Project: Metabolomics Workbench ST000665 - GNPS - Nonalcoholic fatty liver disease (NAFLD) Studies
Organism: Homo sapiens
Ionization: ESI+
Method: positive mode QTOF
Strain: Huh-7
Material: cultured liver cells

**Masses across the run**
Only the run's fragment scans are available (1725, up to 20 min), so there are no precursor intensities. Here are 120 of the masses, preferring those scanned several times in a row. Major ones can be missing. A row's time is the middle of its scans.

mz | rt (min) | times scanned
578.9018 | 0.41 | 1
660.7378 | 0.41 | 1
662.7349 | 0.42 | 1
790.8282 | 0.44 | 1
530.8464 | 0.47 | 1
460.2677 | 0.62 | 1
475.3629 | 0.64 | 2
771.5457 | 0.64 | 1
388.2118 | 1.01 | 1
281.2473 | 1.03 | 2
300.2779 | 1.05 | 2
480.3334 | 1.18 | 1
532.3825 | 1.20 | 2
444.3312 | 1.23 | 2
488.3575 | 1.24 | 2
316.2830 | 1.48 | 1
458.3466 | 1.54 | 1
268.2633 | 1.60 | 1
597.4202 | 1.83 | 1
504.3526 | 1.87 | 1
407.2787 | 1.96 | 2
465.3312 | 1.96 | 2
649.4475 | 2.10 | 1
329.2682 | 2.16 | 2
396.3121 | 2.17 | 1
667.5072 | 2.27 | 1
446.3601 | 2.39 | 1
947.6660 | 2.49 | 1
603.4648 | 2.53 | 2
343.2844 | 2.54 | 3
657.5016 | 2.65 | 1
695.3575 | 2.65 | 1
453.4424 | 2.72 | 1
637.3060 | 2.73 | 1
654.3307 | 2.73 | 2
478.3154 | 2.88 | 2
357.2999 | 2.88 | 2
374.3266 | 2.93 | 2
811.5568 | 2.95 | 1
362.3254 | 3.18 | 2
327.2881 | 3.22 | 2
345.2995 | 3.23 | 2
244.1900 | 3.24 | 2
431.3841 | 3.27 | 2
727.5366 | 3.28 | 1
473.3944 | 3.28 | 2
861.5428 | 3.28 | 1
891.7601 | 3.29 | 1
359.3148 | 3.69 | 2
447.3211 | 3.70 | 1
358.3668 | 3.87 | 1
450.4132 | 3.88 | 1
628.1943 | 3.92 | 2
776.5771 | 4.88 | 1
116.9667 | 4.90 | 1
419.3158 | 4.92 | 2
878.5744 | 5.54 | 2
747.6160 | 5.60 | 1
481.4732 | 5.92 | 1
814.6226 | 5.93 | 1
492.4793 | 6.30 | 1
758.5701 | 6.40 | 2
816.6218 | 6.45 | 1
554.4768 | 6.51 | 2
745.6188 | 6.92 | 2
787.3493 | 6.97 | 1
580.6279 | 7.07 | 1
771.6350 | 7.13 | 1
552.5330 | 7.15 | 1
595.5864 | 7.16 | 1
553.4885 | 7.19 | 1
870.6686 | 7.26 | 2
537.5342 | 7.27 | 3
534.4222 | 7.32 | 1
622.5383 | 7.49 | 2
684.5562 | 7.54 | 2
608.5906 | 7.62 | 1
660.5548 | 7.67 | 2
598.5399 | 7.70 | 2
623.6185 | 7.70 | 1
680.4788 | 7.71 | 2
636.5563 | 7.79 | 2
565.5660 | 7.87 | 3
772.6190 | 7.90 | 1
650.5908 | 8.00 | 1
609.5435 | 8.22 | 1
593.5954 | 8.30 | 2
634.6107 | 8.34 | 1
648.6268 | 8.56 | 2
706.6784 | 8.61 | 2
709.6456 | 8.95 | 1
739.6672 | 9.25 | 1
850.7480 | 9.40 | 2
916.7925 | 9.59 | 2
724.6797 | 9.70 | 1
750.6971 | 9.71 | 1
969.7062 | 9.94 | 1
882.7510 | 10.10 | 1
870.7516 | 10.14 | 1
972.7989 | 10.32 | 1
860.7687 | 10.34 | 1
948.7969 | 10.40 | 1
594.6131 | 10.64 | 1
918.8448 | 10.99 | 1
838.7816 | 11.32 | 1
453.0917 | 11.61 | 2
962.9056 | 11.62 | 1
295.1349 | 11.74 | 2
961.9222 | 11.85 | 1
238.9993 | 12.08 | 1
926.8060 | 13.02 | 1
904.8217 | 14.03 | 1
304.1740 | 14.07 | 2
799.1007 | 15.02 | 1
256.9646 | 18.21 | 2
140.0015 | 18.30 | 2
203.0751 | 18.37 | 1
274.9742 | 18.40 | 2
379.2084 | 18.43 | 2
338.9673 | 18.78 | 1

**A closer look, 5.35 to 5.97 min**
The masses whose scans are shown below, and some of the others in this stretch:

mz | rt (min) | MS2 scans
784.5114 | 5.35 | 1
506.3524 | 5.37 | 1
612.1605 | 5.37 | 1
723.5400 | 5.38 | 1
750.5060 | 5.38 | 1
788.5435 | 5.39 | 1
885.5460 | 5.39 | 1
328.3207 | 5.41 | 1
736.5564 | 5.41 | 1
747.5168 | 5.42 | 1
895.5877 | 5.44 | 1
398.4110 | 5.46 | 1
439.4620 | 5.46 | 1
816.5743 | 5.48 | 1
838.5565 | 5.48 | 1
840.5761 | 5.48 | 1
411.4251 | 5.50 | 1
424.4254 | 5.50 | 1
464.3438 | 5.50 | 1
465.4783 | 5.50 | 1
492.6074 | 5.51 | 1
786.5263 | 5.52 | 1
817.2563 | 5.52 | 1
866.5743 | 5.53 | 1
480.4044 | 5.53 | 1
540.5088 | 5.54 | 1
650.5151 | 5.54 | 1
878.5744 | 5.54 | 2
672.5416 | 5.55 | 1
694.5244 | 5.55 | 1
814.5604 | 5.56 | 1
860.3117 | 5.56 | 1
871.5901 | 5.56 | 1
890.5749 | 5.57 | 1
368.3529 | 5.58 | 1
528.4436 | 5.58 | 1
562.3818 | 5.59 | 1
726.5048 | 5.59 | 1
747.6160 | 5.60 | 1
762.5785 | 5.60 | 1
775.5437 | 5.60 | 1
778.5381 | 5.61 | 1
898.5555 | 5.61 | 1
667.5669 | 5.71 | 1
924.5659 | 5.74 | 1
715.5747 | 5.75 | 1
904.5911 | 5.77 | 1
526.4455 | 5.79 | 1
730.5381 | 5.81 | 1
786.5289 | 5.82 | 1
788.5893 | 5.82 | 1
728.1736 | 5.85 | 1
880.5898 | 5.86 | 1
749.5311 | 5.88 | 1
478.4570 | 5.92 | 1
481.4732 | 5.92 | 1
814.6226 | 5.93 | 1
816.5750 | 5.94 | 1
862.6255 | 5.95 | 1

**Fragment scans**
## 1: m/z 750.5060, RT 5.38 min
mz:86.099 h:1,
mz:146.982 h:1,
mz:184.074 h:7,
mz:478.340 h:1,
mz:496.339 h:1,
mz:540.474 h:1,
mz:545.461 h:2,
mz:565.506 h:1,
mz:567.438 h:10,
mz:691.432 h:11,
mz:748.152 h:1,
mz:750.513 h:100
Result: Tentative formulas, best first: C40H74NNaO8P+, score 0.11.

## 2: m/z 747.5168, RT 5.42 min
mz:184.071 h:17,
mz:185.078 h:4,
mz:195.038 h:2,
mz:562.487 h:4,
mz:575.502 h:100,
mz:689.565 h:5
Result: C40H76O10P+; most likely C40H75O10P as [M+H]+. No structure assigned. This scan alone may not settle the call.
Peaks: 575.502 = C37H67O4+

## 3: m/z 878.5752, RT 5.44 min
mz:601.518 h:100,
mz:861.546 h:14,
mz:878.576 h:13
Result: C45H85NO13P+; most likely C45H81O13P as [M+NH4]+. No structure assigned.
Peaks: 601.518 = C39H69O4+; 861.546 = C45H82O13P+ (NH3 lost); 878.576 = C45H85NO13P+ (precursor)

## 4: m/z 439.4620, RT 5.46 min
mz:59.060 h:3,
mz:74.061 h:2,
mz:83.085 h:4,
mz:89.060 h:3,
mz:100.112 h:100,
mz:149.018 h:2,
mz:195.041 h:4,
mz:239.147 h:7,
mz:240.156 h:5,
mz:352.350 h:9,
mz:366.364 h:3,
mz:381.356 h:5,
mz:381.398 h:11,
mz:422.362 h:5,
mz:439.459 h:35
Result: Low-mass fragments fit 100.112 C6H14N+. Tentative formulas, best first: C28H59N2O+, score 0.13.

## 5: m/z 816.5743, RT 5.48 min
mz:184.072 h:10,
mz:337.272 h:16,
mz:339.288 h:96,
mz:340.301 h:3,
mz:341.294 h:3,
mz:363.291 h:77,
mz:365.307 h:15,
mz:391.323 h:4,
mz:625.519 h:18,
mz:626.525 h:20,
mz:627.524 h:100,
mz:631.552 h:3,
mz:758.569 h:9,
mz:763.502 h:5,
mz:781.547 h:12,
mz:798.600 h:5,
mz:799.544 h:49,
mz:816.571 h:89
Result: Composition C44H83NO10P+; not identified further.
Peaks: 363.291 = C23H39O3+; 365.307 = C23H41O3+; 626.525 = C37H73NO4P+; 758.569 = C42H81NO8P+ (C2H2O2 lost); 816.571 = C44H83NO10P+ (precursor)

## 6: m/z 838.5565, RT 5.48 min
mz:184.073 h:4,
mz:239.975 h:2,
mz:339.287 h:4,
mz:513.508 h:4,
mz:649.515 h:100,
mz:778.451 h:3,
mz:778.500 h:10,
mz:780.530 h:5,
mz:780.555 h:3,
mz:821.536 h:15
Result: phosphatidylglycerol (or its isomer BMP); PG 40:7; C46H77O10P; [M+NH4]+. Sum composition; the individual chains are not resolved.
Peaks: 513.508 = C36H65O+; 778.500 = C43H73NO9P+ (C3H8O lost); 821.536 = C46H78O10P+ (NH3 lost)

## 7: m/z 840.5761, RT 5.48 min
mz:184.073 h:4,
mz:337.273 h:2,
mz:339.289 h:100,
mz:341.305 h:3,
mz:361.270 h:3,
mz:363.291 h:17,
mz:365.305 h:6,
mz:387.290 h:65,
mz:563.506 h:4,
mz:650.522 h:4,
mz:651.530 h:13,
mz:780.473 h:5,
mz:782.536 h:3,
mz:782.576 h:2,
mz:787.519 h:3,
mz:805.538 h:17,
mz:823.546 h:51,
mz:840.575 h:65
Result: C46H83NO10P+; most likely C46H79O10P as [M+NH4]+. No structure assigned.
Peaks: 339.289 = C21H39O3+; 363.291 = C23H39O3+; 365.305 = C23H41O3+; 387.290 = C25H39O3+; 805.538 = C46H78O9P+ (H2O + NH3 lost); 823.546 = C46H80O10P+ (NH3 lost); 840.575 = C46H83NO10P+ (precursor)

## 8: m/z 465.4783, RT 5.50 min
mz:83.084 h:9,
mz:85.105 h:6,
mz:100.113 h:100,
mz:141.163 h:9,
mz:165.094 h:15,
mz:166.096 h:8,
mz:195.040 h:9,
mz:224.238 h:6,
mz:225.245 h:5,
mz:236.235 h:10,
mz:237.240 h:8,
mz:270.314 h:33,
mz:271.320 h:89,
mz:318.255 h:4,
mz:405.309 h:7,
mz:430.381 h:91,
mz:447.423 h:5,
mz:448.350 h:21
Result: Low-mass fragments fit 141.163 C10H21+, 100.113 C6H14N+.

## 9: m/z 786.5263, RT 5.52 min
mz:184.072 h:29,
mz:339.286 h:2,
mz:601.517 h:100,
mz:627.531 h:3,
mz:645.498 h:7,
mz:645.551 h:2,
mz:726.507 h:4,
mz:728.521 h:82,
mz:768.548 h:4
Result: PS 36:3, C42H76NO10P, [M+H]+; phosphatidylserine by its class-specific fragments.
Peaks: 601.517 = C39H69O4+; 726.507 = C40H73NO8P+ (C2H4O2 lost); 728.521 = C40H75NO8P+ (C2H2O2 lost)

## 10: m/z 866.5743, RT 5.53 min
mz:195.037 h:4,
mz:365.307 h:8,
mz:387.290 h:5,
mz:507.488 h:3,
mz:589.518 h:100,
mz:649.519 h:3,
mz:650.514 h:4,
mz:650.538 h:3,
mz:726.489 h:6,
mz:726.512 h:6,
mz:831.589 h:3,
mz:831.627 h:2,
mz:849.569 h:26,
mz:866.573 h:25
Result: Formula only (level 4): ion C44H85NO13P+; adduct uncertain.
Peaks: 365.307 = C23H41O3+; 387.290 = C25H39O3+; 589.518 = C38H69O4+; 726.489 = C36H73NO11P+; 849.569 = C44H84NO12P+•; 866.573 = C44H85NO13P+ (precursor)

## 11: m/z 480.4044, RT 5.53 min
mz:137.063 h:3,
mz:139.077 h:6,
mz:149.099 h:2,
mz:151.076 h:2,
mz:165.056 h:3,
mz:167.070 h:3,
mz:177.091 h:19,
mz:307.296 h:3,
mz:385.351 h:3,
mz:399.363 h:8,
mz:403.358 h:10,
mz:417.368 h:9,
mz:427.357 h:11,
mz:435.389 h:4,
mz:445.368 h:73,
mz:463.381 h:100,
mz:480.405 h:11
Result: Composition C29H54NO4+; not identified further.
Peaks: 139.077 = C8H11O2+; 177.091 = C11H13O2+; 399.363 = C28H47O+; 403.358 = C27H47O2+ (C2H7NO2 lost); 427.357 = C29H47O2+ (2 H2O + NH3 lost); 445.368 = C29H49O3+ (H2O + NH3 lost); 463.381 = C29H51O4+ (NH3 lost); 480.405 = C29H54NO4+ (precursor)

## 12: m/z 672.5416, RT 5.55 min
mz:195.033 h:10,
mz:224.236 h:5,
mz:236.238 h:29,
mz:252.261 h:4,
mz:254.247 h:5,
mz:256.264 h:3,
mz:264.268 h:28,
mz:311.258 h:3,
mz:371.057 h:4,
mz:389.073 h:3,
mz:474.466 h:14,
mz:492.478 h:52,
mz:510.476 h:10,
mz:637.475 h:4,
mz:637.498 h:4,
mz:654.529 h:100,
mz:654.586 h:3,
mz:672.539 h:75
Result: Probably HexCer 32:1;O2, C38H73NO8, as [M+H]+.
Peaks: 236.238 = C16H30N+; 254.247 = C16H32NO+; 264.268 = C18H34N+; 474.466 = C32H60NO+; 492.478 = C32H62NO2+; 654.529 = C38H72NO7+ (H2O lost); 672.539 = C38H74NO8+ (precursor)

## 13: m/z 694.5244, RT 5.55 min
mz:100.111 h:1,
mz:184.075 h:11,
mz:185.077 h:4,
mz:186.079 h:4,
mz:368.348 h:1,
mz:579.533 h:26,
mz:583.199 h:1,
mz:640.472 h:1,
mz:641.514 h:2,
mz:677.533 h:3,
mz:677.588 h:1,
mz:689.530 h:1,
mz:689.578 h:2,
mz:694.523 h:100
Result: Comes out with scan 12, and together they fit one molecule, C38H73NO8, as [M+H]+ there and [M+Na]+ here. From this scan alone: Tentative composition C37H75NO8P+. What was isolated is the M+2 isotope of that ion.

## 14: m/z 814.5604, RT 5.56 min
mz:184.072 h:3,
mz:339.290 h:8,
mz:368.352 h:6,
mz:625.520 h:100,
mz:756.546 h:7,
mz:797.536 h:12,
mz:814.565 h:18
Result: [M+NH4]+ of PG 38:5, C44H77O10P (rule-based lipid annotation).
Peaks: 339.290 = C21H39O3+; 368.352 = C23H46NO2+; 797.536 = C44H78O10P+ (NH3 lost); 814.565 = C44H81NO10P+ (precursor)

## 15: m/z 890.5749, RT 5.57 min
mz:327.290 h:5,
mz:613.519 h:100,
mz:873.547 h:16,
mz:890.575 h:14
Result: C46H85NO13P+; most likely C46H81O13P as [M+NH4]+. No structure assigned.
Peaks: 327.290 = C20H39O3+; 613.519 = C40H69O4+; 873.547 = C46H82O13P+ (NH3 lost); 890.575 = C46H85NO13P+ (precursor)

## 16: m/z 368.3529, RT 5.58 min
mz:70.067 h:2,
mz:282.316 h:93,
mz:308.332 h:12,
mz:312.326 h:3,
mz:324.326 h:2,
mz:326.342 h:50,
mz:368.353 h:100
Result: Composition C23H46NO2+; not identified further.
Peaks: 282.316 = C19H40N+ (C4H6O2 lost); 308.332 = C21H42N+ (C2H4O2 lost); 326.342 = C21H44NO+ (C2H2O lost); 368.353 = C23H46NO2+ (precursor)

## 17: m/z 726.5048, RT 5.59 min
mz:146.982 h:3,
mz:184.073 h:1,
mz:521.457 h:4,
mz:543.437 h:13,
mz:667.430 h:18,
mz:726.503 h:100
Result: Lipid PC 30:1 (C38H74NO8P, [M+Na]+); chains and positions are not fixed.
Peaks: 146.982 = C2H5NaO4P+; 667.430 = C35H65NaO8P+ (C3H9N lost); 726.503 = C38H74NNaO8P+ (precursor)

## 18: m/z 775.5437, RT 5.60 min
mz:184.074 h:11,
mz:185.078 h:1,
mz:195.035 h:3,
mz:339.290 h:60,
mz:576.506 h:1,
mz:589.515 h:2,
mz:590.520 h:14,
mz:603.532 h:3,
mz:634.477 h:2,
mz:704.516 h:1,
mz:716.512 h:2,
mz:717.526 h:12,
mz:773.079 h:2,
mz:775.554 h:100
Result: Tentative composition C42H80O10P+.
Peaks: 339.290 = C21H39O3+; 775.554 = C42H80O10P+ (precursor)

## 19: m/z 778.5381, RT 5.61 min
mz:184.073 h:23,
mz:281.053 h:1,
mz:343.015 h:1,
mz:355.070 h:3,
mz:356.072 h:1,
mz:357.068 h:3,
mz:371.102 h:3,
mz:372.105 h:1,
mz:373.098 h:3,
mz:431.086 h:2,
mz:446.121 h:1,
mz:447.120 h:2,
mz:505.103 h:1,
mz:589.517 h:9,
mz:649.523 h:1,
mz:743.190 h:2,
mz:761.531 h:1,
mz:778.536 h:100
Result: PC 36:6, C44H76NO8P, [M+H]+; phosphatidylcholine by its class-specific fragments. Sum composition; the individual chains are not resolved.
Peaks: 184.073 = C5H15NO4P+; 778.536 = C44H77NO8P+ (precursor)

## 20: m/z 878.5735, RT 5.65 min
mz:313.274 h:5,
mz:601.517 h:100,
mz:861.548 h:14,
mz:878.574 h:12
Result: C45H85NO13P+; most likely C45H81O13P as [M+NH4]+. No structure assigned.
Peaks: 313.274 = C19H37O3+; 861.548 = C45H82O13P+ (NH3 lost); 878.574 = C45H85NO13P+ (precursor)

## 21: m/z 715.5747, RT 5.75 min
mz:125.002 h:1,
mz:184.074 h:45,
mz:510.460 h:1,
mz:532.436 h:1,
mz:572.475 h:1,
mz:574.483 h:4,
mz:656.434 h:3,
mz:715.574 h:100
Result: sphingomyelin; SM 35:2;O2; C40H79N2O6P; [M+H]+.
Peaks: 184.074 = C5H15NO4P+; 715.574 = C40H80N2O6P+ (precursor)

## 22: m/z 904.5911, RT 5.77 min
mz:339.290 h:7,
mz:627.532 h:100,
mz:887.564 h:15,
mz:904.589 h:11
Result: Lipid: PI 38:4 (C47H83O13P, [M+NH4]+).
Peaks: 339.290 = C21H39O3+; 887.564 = C47H84O13P+ (NH3 lost); 904.589 = C47H87NO13P+ (precursor)

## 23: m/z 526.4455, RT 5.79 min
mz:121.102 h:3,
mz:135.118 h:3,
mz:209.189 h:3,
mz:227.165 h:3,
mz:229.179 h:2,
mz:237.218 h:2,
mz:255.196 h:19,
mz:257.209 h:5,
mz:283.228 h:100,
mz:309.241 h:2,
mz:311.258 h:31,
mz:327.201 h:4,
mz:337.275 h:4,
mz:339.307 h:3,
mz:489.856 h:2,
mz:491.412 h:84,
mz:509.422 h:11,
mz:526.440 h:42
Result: diacylglycerol; DG 14:1_14:1; C31H56O5; [M+NH4]+.
Peaks: 255.196 = C15H27O3+; 283.228 = C17H31O3+; 311.258 = C19H35O3+; 491.412 = C31H55O4+ (H2O + NH3 lost); 509.422 = C31H57O5+ (NH3 lost)

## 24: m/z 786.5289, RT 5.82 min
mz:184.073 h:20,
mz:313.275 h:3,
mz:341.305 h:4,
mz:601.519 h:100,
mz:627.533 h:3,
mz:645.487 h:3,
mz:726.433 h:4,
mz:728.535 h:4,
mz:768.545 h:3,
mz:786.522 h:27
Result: Lipid: PS 36:3 (C42H76NO10P, [M+H]+).
Peaks: 341.305 = C21H41O3+; 601.519 = C39H69O4+; 786.522 = C42H77NO10P+ (precursor)

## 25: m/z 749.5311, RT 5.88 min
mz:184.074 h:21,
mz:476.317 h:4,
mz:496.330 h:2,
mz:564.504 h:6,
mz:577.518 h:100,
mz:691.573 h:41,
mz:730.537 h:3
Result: C40H78O10P+; most likely C40H77O10P as [M+H]+. No structure assigned.
Peaks: 577.518 = C37H69O4+

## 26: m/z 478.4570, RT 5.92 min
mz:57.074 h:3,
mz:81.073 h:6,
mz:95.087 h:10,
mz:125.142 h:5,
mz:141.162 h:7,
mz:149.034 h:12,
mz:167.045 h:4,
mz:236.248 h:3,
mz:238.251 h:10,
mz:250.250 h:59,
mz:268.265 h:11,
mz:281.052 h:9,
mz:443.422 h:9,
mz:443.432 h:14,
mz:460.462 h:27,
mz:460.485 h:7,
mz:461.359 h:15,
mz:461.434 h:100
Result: Neutral losses: NH3 to 461.434. Low-mass fragments fit 95.087 C7H11+.

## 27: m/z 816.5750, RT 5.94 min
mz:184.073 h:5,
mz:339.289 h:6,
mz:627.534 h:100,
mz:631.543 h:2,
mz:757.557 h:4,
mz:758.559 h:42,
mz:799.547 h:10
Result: Level 3: PG 38:4 | C44H79O10P | [M+NH4]+.
Peaks: 339.289 = C21H39O3+; 627.534 = C41H71O4+; 799.547 = C44H80O10P+ (NH3 lost)

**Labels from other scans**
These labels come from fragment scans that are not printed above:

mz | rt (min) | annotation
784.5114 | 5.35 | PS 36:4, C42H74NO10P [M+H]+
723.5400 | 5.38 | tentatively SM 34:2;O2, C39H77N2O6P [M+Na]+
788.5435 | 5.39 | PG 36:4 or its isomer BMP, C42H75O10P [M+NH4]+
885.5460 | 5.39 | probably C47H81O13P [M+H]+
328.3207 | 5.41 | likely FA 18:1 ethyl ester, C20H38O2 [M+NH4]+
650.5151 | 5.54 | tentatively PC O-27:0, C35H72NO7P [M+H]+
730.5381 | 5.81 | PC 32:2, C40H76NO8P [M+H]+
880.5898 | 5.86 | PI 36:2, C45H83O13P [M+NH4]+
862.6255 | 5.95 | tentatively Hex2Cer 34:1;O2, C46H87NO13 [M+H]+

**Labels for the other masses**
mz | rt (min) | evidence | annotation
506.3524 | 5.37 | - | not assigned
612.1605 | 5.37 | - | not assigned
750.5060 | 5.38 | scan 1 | not assigned
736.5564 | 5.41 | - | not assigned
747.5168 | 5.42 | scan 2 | probably C40H75O10P [M+H]+
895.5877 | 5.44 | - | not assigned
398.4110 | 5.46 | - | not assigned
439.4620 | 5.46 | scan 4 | not assigned
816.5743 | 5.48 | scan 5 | C44H83NO10P+
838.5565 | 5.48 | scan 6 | PG 40:7 or its isomer BMP, C46H77O10P [M+NH4]+
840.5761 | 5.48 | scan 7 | probably C46H79O10P [M+NH4]+
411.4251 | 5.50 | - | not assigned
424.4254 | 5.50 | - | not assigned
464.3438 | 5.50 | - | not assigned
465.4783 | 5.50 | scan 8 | not assigned
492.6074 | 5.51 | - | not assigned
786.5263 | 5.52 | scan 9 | PS 36:3, C42H76NO10P [M+H]+
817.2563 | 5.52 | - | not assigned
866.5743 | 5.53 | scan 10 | C44H85NO13P+
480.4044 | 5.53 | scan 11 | C29H54NO4+
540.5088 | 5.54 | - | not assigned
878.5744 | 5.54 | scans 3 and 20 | probably C45H81O13P [M+NH4]+
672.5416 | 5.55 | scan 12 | likely HexCer 32:1;O2, C38H73NO8 [M+H]+
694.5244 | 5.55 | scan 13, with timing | probably [M+Na]+ of the molecule that gives 672.5416 (likely HexCer 32:1;O2)
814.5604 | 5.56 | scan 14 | PG 38:5 or its isomer BMP, C44H77O10P [M+NH4]+
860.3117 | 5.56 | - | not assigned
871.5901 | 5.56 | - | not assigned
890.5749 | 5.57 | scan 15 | probably C46H81O13P [M+NH4]+
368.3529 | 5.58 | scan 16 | C23H46NO2+
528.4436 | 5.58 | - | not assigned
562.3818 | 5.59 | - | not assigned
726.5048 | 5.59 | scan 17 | PC 30:1, C38H74NO8P [M+Na]+
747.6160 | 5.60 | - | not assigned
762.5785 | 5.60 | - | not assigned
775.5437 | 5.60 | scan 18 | tentatively C42H80O10P+
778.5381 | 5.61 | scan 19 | PC 36:6, C44H76NO8P [M+H]+
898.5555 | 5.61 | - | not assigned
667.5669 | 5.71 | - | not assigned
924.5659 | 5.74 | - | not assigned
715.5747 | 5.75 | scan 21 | SM 35:2;O2, C40H79N2O6P [M+H]+
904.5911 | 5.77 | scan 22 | PI 38:4, C47H83O13P [M+NH4]+
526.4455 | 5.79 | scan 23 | DG 14:1_14:1, C31H56O5 [M+NH4]+
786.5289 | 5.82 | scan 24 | PS 36:3, C42H76NO10P [M+H]+
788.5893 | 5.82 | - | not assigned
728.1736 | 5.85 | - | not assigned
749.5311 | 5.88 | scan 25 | probably C40H77O10P [M+H]+
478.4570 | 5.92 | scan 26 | not assigned
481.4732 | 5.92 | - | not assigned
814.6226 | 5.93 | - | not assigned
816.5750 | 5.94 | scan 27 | PG 38:4 or its isomer BMP, C44H79O10P [M+NH4]+

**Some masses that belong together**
- At 5.55 min, 2 masses probably come from one molecule, likely HexCer 32:1;O2 (C38H73NO8): 672.5416 [M+H]+ and 694.5244 [M+Na]+.